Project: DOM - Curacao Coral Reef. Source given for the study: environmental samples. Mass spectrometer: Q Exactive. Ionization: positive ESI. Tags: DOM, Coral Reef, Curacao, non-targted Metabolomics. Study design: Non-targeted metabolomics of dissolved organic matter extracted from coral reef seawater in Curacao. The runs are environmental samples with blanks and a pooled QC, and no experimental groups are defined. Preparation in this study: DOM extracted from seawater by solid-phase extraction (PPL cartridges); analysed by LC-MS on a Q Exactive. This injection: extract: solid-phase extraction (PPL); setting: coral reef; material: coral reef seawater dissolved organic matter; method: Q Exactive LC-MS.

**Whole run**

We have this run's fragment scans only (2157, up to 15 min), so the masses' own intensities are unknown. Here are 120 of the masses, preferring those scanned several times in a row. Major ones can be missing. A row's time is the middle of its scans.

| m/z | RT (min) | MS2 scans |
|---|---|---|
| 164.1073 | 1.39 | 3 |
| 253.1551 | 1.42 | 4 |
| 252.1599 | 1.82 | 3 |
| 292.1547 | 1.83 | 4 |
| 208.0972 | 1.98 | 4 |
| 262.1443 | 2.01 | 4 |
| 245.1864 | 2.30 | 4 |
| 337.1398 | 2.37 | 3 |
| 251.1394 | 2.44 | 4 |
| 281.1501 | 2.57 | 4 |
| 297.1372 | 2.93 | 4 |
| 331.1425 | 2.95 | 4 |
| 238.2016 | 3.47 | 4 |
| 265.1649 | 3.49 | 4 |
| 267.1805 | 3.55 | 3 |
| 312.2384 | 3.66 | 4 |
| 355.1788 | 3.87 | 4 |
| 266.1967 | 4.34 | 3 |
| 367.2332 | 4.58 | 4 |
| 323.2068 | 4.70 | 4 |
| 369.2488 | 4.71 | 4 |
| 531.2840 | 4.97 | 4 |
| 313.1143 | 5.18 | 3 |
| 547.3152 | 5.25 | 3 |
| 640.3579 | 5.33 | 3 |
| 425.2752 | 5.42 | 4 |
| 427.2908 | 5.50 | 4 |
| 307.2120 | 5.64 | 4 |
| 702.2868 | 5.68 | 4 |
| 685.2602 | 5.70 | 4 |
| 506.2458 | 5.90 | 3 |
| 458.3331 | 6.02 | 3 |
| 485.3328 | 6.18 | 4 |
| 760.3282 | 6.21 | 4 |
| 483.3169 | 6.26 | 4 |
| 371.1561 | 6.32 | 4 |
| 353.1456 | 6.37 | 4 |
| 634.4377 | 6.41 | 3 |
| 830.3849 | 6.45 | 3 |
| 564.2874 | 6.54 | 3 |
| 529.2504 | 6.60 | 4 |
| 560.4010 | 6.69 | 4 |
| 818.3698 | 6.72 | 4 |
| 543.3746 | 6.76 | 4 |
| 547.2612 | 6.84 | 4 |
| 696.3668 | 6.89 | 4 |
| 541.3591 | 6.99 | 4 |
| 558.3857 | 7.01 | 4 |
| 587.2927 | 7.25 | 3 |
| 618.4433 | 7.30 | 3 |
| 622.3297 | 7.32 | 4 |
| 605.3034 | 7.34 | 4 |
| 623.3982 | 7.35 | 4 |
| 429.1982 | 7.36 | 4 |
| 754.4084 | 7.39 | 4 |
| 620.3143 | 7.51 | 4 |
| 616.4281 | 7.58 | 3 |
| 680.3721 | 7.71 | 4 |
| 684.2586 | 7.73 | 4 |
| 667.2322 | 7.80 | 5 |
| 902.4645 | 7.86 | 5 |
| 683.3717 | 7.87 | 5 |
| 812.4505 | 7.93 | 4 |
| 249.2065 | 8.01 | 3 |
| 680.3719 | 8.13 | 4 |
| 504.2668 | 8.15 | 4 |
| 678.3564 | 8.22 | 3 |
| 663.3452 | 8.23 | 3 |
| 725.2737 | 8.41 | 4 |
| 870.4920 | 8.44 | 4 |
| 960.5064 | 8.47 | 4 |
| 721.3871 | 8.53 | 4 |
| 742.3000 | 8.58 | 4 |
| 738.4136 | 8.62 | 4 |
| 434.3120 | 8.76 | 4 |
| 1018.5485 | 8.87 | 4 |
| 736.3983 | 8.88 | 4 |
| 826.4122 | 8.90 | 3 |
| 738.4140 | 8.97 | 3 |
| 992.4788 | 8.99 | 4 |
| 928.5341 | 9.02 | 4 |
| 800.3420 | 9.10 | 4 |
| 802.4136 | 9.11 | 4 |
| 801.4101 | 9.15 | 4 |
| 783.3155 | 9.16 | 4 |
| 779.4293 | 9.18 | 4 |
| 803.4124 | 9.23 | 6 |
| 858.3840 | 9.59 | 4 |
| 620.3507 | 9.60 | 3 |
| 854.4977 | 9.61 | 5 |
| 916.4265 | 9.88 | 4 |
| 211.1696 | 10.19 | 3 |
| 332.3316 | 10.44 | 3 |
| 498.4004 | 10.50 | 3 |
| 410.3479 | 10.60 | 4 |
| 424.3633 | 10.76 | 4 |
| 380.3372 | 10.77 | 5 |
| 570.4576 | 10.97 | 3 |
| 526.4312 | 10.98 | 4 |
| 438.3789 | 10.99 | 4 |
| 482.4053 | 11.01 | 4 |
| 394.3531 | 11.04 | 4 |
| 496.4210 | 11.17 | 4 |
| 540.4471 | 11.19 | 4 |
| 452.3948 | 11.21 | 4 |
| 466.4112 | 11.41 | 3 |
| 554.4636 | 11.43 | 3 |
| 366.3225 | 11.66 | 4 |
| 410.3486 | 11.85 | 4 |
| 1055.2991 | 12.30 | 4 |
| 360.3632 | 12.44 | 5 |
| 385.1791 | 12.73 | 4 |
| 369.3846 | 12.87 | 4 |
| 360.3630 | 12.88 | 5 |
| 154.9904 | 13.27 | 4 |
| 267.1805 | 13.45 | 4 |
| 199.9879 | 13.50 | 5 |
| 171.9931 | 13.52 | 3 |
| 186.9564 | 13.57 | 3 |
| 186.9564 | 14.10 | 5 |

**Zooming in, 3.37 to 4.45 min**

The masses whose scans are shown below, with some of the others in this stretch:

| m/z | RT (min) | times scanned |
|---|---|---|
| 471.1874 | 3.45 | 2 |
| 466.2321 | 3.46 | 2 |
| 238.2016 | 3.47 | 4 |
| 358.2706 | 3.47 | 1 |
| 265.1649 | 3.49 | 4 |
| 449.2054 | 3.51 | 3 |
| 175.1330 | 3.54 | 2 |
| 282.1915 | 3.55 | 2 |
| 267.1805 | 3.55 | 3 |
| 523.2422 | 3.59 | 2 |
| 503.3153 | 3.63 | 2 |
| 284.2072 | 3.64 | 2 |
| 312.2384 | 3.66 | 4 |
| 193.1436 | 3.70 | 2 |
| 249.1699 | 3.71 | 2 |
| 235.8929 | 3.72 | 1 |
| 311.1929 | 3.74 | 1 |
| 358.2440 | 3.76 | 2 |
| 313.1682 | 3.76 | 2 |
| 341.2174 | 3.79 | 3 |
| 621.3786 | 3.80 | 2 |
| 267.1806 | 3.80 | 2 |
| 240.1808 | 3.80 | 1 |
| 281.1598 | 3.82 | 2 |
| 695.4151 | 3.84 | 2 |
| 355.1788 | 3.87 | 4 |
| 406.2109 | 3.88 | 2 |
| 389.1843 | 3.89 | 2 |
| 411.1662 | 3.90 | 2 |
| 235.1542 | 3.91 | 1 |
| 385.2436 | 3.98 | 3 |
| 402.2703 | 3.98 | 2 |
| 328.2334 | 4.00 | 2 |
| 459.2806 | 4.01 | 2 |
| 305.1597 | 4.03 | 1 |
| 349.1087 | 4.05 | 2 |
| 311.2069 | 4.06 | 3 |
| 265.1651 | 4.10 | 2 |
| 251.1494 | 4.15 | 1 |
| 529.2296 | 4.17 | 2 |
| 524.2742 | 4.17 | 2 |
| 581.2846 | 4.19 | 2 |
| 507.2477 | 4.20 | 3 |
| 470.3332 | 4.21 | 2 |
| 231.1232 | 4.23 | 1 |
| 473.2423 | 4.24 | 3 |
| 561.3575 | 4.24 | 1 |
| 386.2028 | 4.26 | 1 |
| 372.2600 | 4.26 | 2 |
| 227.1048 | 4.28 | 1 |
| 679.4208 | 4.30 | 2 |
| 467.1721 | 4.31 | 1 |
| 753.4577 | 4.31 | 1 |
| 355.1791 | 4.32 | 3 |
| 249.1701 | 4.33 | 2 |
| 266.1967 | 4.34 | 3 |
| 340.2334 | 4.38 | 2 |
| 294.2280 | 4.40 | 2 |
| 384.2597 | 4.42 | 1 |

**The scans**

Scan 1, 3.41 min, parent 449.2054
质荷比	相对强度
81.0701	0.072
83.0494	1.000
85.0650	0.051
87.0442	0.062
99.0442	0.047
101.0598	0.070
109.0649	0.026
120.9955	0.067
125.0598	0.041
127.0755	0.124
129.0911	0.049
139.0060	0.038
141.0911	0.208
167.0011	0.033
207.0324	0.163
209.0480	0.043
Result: Best ion formula, uncertain: C17H37O11S+.
Structure candidates for C17H36O11S [M+H]+, most likely first:
10% CC(O)COCC(COCC(C)O)(COCC(C)O)COCC(O)CS(=O)(=O)O (in silico)
90% none of these
Assigned peaks:
m/z 81.0701 C6H9+
m/z 83.0494 C5H7O+
m/z 85.0650 C5H9O+
m/z 87.0442 C4H7O2+
m/z 99.0442 C5H7O2+
m/z 101.0598 C5H9O2+
m/z 120.9955 C3H5O3S+
m/z 125.0598 C7H9O2+
m/z 127.0755 C7H11O2+
m/z 129.0911 C7H13O2+
m/z 141.0911 C8H13O2+
m/z 207.0324 C7H11O5S+
m/z 209.0480 C7H13O5S+

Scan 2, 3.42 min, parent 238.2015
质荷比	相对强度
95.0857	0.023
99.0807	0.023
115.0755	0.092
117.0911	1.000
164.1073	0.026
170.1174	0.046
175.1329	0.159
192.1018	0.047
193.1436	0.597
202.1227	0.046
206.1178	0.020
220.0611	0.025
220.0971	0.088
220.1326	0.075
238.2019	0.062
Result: Best ion formula, uncertain: C11H28NO4+.
Structure candidates for C11H24O4 [M+NH4]+, most likely first:
11% 1-[1-(1-ethoxypropan-2-yloxy)propan-2-yloxy]propan-2-ol, CCOCC(C)OCC(C)OCC(C)O
5% 3-[3-(3-ethoxypropoxy)propoxy]propan-1-ol, CCOCCCOCCCOCCCO
84% none of these
Assigned peaks:
m/z 115.0755 C6H11O2+
m/z 117.0911 C6H13O2+
m/z 175.1329 C9H19O3+
m/z 193.1436 C9H21O4+ (loss of C2H7N)
m/z 238.2019 C11H28NO4+ precursor

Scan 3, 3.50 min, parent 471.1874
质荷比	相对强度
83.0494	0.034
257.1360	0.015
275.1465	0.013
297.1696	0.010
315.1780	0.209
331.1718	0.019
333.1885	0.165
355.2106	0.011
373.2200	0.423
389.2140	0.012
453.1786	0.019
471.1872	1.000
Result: Fragments with one fitting formula: 83.0494 C5H7O+. Formula candidates: C23H35O6S2+ 0.08.

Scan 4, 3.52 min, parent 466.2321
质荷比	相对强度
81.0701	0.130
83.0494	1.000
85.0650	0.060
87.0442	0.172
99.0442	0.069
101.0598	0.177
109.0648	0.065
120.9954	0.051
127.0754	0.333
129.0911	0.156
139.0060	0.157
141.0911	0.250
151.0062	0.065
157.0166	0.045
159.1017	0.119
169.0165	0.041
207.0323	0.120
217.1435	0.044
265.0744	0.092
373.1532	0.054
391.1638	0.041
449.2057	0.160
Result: Best ion formula, uncertain: C17H40NO11S+.
Assigned peaks:
m/z 81.0701 C6H9+
m/z 83.0494 C5H7O+
m/z 85.0650 C5H9O+
m/z 87.0442 C4H7O2+
m/z 99.0442 C5H7O2+
m/z 101.0598 C5H9O2+
m/z 109.0648 C7H9O+
m/z 120.9954 C3H5O3S+
m/z 127.0754 C7H11O2+
m/z 129.0911 C7H13O2+
m/z 139.0060 C3H7O4S+
m/z 141.0911 C8H13O2+
m/z 151.0062 C4H7O4S+
m/z 157.0166 C3H9O5S+
m/z 159.1017 C8H15O3+
m/z 169.0165 C4H9O5S+
m/z 207.0323 C7H11O5S+
m/z 217.1435 C11H21O4+
m/z 373.1532 C14H29O9S+
m/z 391.1638 C14H31O10S+ (loss of C3H9NO)
m/z 449.2057 C17H37O11S+ (loss of NH3)

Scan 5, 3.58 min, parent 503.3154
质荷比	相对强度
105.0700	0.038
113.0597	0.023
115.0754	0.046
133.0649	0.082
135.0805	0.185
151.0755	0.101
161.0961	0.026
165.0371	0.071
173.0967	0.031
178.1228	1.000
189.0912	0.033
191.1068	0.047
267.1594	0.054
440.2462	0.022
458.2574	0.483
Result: Precursor loses C2H7N to 458.2574. Fragments with one fitting formula: 135.0805 C9H11O+. Formula candidates: C25H47N2O6S+ 0.39.

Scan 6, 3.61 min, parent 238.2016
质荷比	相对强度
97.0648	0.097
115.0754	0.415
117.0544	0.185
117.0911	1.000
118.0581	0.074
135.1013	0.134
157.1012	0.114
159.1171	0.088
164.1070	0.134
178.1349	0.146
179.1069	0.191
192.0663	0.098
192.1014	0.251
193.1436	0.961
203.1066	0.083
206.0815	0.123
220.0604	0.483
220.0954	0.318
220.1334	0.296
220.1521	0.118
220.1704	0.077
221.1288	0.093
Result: Best ion formula, uncertain: C11H28NO4+.
Assigned peaks:
m/z 97.0648 C6H9O+
m/z 115.0754 C6H11O2+
m/z 117.0544 C5H9O3+
m/z 117.0911 C6H13O2+
m/z 135.1013 C6H15O3+ (loss of C5H13NO)
m/z 193.1436 C9H21O4+ (loss of C2H7N)

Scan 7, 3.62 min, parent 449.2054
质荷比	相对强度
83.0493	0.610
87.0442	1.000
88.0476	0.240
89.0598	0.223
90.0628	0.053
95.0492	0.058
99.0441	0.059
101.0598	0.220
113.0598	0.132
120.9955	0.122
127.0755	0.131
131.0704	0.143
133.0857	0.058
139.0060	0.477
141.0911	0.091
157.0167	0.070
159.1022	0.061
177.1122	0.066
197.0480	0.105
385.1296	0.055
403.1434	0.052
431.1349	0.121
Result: Fragments with one fitting formula: 159.1022 C8H15O3+, 141.0911 C8H13O2+, 133.0857 C6H13O3+, 131.0704 C6H11O3+, 127.0755 C7H11O2+, 113.0598 C6H9O2+, 101.0598 C5H9O2+, 99.0441 C5H7O2+, 95.0492 C6H7O+, 89.0598 C4H9O2+, 87.0442 C4H7O2+, 83.0493 C5H7O+.

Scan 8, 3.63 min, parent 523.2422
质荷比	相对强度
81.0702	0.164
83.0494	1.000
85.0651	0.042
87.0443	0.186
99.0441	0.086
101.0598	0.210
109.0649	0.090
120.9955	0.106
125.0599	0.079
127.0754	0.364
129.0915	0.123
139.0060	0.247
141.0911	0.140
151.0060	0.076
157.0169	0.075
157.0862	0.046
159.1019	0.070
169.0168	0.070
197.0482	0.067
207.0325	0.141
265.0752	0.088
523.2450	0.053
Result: Fragments with one fitting formula: 159.1019 C8H15O3+, 141.0911 C8H13O2+, 129.0915 C7H13O2+, 127.0754 C7H11O2+, 125.0599 C7H9O2+, 109.0649 C7H9O+, 101.0598 C5H9O2+, 99.0441 C5H7O2+, 87.0443 C4H7O2+, 83.0494 C5H7O+, 81.0702 C6H9+.

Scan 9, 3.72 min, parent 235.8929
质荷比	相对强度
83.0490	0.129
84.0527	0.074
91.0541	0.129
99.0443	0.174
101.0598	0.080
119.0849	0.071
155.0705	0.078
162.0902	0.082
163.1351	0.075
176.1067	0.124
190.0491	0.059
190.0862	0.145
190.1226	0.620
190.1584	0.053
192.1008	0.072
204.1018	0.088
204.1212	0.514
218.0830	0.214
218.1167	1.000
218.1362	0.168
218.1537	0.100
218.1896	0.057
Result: Unassigned.

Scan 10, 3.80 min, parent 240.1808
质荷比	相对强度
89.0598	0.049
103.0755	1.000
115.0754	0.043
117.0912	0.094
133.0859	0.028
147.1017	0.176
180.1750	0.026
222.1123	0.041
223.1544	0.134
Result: Tetraglyme, COCCOCCOCCOCCOC; C10H22O5, [M+NH4]+. No standard was run.
Structure candidates for C10H22O5 [M+NH4]+, most likely first:
95% Tetraglyme, COCCOCCOCCOCCOC
5% none of these
Assigned peaks:
m/z 89.0598 C4H9O2+ (*COCCOC)
m/z 103.0755 C5H11O2+ (*CCOCCOC)
m/z 115.0754 C6H11O2+
m/z 117.0912 C6H13O2+
m/z 147.1017 C7H15O3+ (*CCOCCOCCOC)
m/z 223.1544 C10H23O5+ (loss of NH3)

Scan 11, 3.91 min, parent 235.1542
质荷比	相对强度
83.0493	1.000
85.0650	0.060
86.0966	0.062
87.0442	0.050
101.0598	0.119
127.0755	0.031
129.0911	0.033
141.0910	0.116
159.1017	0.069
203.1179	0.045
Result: The ion is C11H23O5+.
Assigned peaks:
m/z 83.0493 C5H7O+
m/z 85.0650 C5H9O+ (loss of C6H14O4)
m/z 87.0442 C4H7O2+ (loss of C7H16O3)
m/z 101.0598 C5H9O2+ (loss of C6H14O3)
m/z 141.0910 C8H13O2+
m/z 159.1017 C8H15O3+ (loss of C3H8O2)

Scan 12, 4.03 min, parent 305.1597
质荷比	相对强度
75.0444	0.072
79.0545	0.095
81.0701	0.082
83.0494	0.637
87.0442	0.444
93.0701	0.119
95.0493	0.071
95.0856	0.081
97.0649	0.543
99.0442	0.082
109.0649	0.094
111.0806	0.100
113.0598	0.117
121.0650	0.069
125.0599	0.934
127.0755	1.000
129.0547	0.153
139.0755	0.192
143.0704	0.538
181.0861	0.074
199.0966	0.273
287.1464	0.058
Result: Best ion formula, uncertain: C14H25O7+.
Assigned peaks:
m/z 75.0444 C3H7O2+
m/z 79.0545 C6H7+
m/z 81.0701 C6H9+
m/z 83.0494 C5H7O+
m/z 87.0442 C4H7O2+
m/z 93.0701 C7H9+
m/z 95.0493 C6H7O+
m/z 95.0856 C7H11+
m/z 97.0649 C6H9O+
m/z 99.0442 C5H7O2+
m/z 109.0649 C7H9O+ (loss of C7H16O6)
m/z 111.0806 C7H11O+ (loss of C7H14O6)
m/z 113.0598 C6H9O2+ (loss of C8H16O5)
m/z 121.0650 C8H9O+
m/z 125.0599 C7H9O2+ (loss of C7H16O5)
m/z 127.0755 C7H11O2+ (loss of C7H14O5)
m/z 129.0547 C6H9O3+ (loss of C8H16O4)
m/z 139.0755 C8H11O2+ (loss of C6H14O5)
m/z 143.0704 C7H11O3+ (loss of C7H14O4)
m/z 199.0966 C10H15O4+ (loss of C4H10O3)

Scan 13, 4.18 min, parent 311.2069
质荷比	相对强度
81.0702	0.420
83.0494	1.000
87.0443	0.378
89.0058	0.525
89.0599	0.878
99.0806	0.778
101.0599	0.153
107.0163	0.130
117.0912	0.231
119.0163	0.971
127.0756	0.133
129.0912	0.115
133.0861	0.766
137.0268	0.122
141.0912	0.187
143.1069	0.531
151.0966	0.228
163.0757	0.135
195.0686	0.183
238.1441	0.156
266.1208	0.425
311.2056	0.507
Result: C14H31O7+; most likely C14H30O7 as [M+H]+. No structure assigned.
Assigned peaks:
m/z 81.0702 C6H9+
m/z 83.0494 C5H7O+
m/z 87.0443 C4H7O2+
m/z 89.0599 C4H9O2+
m/z 99.0806 C6H11O+
m/z 101.0599 C5H9O2+
m/z 117.0912 C6H13O2+ (loss of C8H18O5)
m/z 127.0756 C7H11O2+
m/z 129.0912 C7H13O2+
m/z 133.0861 C6H13O3+ (loss of C8H18O4)
m/z 141.0912 C8H13O2+
m/z 143.1069 C8H15O2+
m/z 151.0966 C6H15O4+ (loss of C8H16O3)
m/z 163.0757 C10H11O2+
m/z 311.2056 C14H31O7+ precursor

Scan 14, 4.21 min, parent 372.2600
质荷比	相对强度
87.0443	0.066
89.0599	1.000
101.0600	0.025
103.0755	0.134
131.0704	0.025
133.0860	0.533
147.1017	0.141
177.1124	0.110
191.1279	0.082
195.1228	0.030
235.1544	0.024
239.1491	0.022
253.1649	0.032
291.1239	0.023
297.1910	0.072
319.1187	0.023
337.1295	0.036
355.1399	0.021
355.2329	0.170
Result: C16H38NO8+; most likely C16H34O8 as [M+NH4]+. No structure assigned. Class: Organooxygen compounds.
Assigned peaks:
m/z 87.0443 C4H7O2+
m/z 89.0599 C4H9O2+
m/z 103.0755 C5H11O2+
m/z 133.0860 C6H13O3+
m/z 147.1017 C7H15O3+
m/z 177.1124 C8H17O4+
m/z 191.1279 C9H19O4+
m/z 297.1910 C13H29O7+ (loss of C3H9NO)
m/z 355.2329 C16H35O8+ (loss of NH3)

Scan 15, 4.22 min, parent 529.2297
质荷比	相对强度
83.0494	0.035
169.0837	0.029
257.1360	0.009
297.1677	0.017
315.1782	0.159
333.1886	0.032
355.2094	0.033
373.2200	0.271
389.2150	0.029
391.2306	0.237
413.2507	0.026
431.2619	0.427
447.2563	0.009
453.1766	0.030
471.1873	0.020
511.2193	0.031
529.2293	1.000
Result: Best ion formula, uncertain: C20H42NaO12S+. This ion alone may not settle the call.
Assigned peaks:
m/z 83.0494 C5H7O+
m/z 169.0837 C7H14NaO3+
m/z 315.1782 C14H28NaO6+
m/z 333.1886 C14H30NaO7+ (loss of C6H12O5S)
m/z 373.2200 C17H34NaO7+ (loss of C3H8O5S)
m/z 389.2150 C17H34NaO8+ (loss of C3H8O4S)
m/z 391.2306 C17H36NaO8+ (loss of C3H6O4S)
m/z 431.2619 C20H40NaO8+ (loss of H2O4S)
m/z 453.1766 C17H34NaO10S+ (loss of C3H8O2)
m/z 471.1873 C17H36NaO11S+ (loss of C3H6O)
m/z 511.2193 C20H40NaO11S+ (loss of H2O)
m/z 529.2293 C20H42NaO12S+ precursor

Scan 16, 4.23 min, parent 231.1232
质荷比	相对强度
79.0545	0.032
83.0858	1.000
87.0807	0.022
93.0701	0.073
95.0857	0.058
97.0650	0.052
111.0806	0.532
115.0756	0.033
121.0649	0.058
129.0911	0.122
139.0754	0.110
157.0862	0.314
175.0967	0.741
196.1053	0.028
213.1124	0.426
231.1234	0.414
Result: The ion is C11H19O5+.
Assigned peaks:
m/z 83.0858 C6H11+ (loss of C5H8O5)
m/z 93.0701 C7H9+ (loss of C4H10O5)
m/z 95.0857 C7H11+ (loss of C4H8O5)
m/z 97.0650 C6H9O+ (loss of C5H10O4)
m/z 111.0806 C7H11O+ (loss of C4H8O4)
m/z 121.0649 C8H9O+
m/z 129.0911 C7H13O2+ (loss of C4H6O3)
m/z 139.0754 C8H11O2+ (loss of C3H8O3)
m/z 157.0862 C8H13O3+ (loss of C3H6O2)
m/z 175.0967 C8H15O4+ (loss of C3H4O)
m/z 213.1124 C11H17O4+ (loss of H2O)
m/z 231.1234 C11H19O5+ precursor

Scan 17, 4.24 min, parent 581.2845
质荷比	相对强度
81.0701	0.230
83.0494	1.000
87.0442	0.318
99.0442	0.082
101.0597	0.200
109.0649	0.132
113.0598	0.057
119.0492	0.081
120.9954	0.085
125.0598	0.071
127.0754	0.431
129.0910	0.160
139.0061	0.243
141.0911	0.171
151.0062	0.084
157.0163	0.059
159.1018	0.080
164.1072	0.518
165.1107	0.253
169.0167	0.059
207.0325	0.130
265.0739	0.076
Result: Fragments with one fitting formula: 164.1072 C10H14NO+, 159.1018 C8H15O3+, 141.0911 C8H13O2+, 129.0910 C7H13O2+, 127.0754 C7H11O2+, 125.0598 C7H9O2+, 113.0598 C6H9O2+, 109.0649 C7H9O+, 101.0597 C5H9O2+, 99.0442 C5H7O2+, 87.0442 C4H7O2+, 83.0494 C5H7O+, 81.0701 C6H9+.

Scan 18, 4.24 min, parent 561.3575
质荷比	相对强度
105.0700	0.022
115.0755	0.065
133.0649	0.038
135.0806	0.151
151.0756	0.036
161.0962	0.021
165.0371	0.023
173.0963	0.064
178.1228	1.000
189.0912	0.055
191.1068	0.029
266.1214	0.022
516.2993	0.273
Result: Best ion formula, uncertain: C24H53N2O12+. This ion alone may not settle the call.
Assigned peaks:
m/z 115.0755 C6H11O2+
m/z 135.0806 C9H11O+
m/z 173.0963 C12H13O+
m/z 178.1228 C11H16NO+
m/z 189.0912 C12H13O2+

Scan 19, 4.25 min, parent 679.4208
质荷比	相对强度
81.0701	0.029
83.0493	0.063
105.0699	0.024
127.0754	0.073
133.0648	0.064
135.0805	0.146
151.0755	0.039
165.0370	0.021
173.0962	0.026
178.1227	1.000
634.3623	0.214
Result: Precursor loses C2H7N to 634.3623. Fragments with one fitting formula: 135.0805 C9H11O+, 127.0754 C7H11O2+, 83.0493 C5H7O+.

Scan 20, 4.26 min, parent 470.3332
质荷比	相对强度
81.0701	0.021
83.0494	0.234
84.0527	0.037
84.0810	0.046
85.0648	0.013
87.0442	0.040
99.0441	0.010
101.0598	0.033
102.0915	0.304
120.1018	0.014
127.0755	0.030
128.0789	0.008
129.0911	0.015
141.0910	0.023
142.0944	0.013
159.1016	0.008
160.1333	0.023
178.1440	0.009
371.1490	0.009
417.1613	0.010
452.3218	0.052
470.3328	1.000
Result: Precursor loses H2O to 452.3218. Formula candidates: C22H48NO9+ 0.87. Under C22H48NO9+: assigned product ions: 452.3218 C22H46NO8+, 160.1333 C8H18NO2+, 141.0910 C8H13O2+, 129.0911 C7H13O2+, 127.0755 C7H11O2+, 120.1018 C5H14NO2+, 102.0915 C5H12NO+, 101.0598 C5H9O2+, 87.0442 C4H7O2+, 85.0648 C5H9O+, 84.0810 C5H10N+, 83.0494 C5H7O+, 81.0701 C6H9+.

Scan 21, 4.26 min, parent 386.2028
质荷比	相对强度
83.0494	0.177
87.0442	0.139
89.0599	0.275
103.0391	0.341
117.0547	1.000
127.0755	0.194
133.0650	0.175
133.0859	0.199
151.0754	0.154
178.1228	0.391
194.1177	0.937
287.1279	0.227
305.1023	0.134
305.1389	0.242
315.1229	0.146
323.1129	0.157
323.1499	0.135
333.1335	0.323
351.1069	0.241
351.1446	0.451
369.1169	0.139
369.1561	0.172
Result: The ion is C15H32NO10+.
Assigned peaks:
m/z 83.0494 C5H7O+
m/z 87.0442 C4H7O2+
m/z 89.0599 C4H9O2+
m/z 103.0391 C4H7O3+
m/z 117.0547 C5H9O3+
m/z 127.0755 C7H11O2+
m/z 133.0650 C9H9O+
m/z 133.0859 C6H13O3+
m/z 151.0754 C9H11O2+
m/z 178.1228 C11H16NO+
m/z 194.1177 C11H16NO2+

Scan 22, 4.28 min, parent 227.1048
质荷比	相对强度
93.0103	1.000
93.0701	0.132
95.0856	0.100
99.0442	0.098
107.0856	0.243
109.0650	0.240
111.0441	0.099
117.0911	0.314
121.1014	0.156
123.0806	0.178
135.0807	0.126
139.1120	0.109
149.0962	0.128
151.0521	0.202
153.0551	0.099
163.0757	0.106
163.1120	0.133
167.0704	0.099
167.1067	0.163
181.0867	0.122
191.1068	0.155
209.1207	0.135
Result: Fragments with one fitting formula: 163.1120 C11H15O+, 153.0551 C8H9O3+, 149.0962 C10H13O+, 139.1120 C9H15O+, 135.0807 C9H11O+, 123.0806 C8H11O+, 121.1014 C9H13+, 117.0911 C6H13O2+, 111.0441 C6H7O2+, 109.0650 C7H9O+, 107.0856 C8H11+, 99.0442 C5H7O2+, 95.0856 C7H11+, 93.0701 C7H9+. Formula candidates: C8H20O5P+ 0.15.

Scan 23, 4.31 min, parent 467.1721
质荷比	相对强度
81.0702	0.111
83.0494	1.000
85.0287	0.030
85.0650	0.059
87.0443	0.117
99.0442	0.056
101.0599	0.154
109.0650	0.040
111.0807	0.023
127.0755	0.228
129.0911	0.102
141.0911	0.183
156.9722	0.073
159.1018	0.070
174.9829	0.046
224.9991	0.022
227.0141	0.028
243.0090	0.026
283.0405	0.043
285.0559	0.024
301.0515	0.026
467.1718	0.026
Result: Fragments with one fitting formula: 159.1018 C8H15O3+, 141.0911 C8H13O2+, 129.0911 C7H13O2+, 127.0755 C7H11O2+, 101.0599 C5H9O2+, 99.0442 C5H7O2+, 87.0443 C4H7O2+, 85.0650 C5H9O+, 83.0494 C5H7O+, 81.0702 C6H9+.

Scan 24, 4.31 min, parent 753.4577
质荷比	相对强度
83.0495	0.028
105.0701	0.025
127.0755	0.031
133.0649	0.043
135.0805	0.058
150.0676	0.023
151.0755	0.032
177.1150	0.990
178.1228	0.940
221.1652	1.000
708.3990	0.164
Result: Precursor loses C2H7N to 708.3990. Fragments with one fitting formula: 135.0805 C9H11O+.

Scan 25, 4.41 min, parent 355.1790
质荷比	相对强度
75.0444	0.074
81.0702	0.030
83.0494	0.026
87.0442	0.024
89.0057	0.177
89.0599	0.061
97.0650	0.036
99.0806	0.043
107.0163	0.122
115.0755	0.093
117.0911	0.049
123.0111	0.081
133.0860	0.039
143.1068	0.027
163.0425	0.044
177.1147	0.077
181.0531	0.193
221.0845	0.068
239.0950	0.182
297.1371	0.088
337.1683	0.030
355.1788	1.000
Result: Precursor loses H2O to 337.1683. Fragments with one fitting formula: 143.1068 C8H15O2+, 133.0860 C6H13O3+, 117.0911 C6H13O2+, 115.0755 C6H11O2+, 99.0806 C6H11O+, 97.0650 C6H9O+, 89.0599 C4H9O2+, 87.0442 C4H7O2+, 83.0494 C5H7O+, 81.0702 C6H9+, 75.0444 C3H7O2+.

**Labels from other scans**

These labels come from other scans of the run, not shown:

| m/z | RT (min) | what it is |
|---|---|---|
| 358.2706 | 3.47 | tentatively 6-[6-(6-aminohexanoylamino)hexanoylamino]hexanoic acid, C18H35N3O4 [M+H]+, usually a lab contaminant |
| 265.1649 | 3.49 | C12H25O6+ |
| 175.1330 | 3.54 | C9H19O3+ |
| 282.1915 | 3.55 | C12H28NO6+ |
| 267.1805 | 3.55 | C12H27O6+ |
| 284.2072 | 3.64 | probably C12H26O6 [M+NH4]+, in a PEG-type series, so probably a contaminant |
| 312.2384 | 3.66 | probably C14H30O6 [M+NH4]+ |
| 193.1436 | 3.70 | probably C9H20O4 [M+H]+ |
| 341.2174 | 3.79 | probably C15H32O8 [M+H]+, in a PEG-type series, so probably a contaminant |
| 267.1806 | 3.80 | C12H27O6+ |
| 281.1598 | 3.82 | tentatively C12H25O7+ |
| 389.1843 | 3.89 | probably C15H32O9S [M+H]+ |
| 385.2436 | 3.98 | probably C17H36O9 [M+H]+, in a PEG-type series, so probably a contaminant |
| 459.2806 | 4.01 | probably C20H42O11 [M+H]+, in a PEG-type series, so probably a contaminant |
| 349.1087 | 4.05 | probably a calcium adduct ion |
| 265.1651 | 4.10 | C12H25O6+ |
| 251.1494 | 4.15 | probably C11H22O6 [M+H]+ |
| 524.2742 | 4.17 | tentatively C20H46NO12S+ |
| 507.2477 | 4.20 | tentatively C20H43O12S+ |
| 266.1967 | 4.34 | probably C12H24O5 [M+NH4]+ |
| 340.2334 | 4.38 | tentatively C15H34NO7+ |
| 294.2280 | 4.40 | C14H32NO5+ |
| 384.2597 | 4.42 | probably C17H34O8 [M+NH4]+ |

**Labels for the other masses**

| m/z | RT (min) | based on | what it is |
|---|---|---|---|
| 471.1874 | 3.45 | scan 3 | no label |
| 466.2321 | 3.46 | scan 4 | tentatively C17H40NO11S+ |
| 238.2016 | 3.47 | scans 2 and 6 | tentatively C11H28NO4+ |
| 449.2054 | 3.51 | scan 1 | tentatively C17H37O11S+ |
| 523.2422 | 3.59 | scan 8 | no label |
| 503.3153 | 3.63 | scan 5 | no label |
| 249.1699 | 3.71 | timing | probably [M+H-H2O]+ of the molecule that gives 284.2072 (C12H26O6), in a PEG-type series, so probably a contaminant |
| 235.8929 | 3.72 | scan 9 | no label |
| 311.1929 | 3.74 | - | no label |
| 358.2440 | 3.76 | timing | probably [M+NH4]+ of the molecule that gives 341.2174 (C15H32O8), in a PEG-type series, so probably a contaminant |
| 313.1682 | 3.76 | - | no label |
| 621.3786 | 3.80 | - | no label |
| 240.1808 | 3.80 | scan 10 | Tetraglyme, C10H22O5 [M+NH4]+, usually a lab contaminant |
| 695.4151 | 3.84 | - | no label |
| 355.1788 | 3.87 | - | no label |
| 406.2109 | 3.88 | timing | probably [M+NH4]+ of the molecule that gives 389.1843 (C15H32O9S) |
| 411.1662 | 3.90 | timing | probably [M+Na]+ of the molecule that gives 389.1843 (C15H32O9S) |
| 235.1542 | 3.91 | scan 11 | C11H23O5+ |
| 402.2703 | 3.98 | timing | probably [M+NH4]+ of the molecule that gives 385.2436 (C17H36O9), in a PEG-type series, so probably a contaminant |
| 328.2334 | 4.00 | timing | probably [M+NH4]+ of the molecule that gives 311.2069 (C14H30O7) |
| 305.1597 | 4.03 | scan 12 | tentatively C14H25O7+ |
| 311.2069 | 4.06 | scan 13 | probably C14H30O7 [M+H]+ |
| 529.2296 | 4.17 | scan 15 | tentatively C20H42NaO12S+ |
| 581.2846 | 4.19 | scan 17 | no label |
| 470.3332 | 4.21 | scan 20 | no label |
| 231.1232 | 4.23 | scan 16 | C11H19O5+ |
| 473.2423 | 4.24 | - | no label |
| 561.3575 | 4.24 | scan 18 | tentatively C24H53N2O12+ |
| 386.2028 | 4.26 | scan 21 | C15H32NO10+ |
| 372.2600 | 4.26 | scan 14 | probably C16H34O8 [M+NH4]+, in a PEG-type series, so probably a contaminant |
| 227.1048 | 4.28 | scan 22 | no label |
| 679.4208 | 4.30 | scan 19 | no label |
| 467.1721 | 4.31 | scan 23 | no label |
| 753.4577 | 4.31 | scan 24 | no label |
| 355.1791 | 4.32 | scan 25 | no label |
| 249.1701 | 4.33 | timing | probably [M+H]+ of the molecule that gives 266.1967 (C12H24O5) |

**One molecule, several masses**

- At 3.64 min, 2 masses probably come from one molecule, C12H26O6, in a PEG-type series, so probably a contaminant: 284.2072 [M+NH4]+ and 249.1699 [M+H-H2O]+.
- At 3.79 min, 2 masses probably come from one molecule, C15H32O8, in a PEG-type series, so probably a contaminant: 341.2174 [M+H]+ and 358.2440 [M+NH4]+.
- At 3.89 min, 3 masses probably come from one molecule, C15H32O9S: 389.1843 [M+H]+, 411.1662 [M+Na]+ and 406.2109 [M+NH4]+.
- At 3.98 min, 2 masses probably come from one molecule, C17H36O9, in a PEG-type series, so probably a contaminant: 385.2436 [M+H]+ and 402.2703 [M+NH4]+.
- At 4.06 min, 2 masses probably come from one molecule, C14H30O7: 311.2069 [M+H]+ and 328.2334 [M+NH4]+.
- At 4.34 min, 2 masses probably come from one molecule, C12H24O5: 266.1967 [M+NH4]+ and 249.1701 [M+H]+.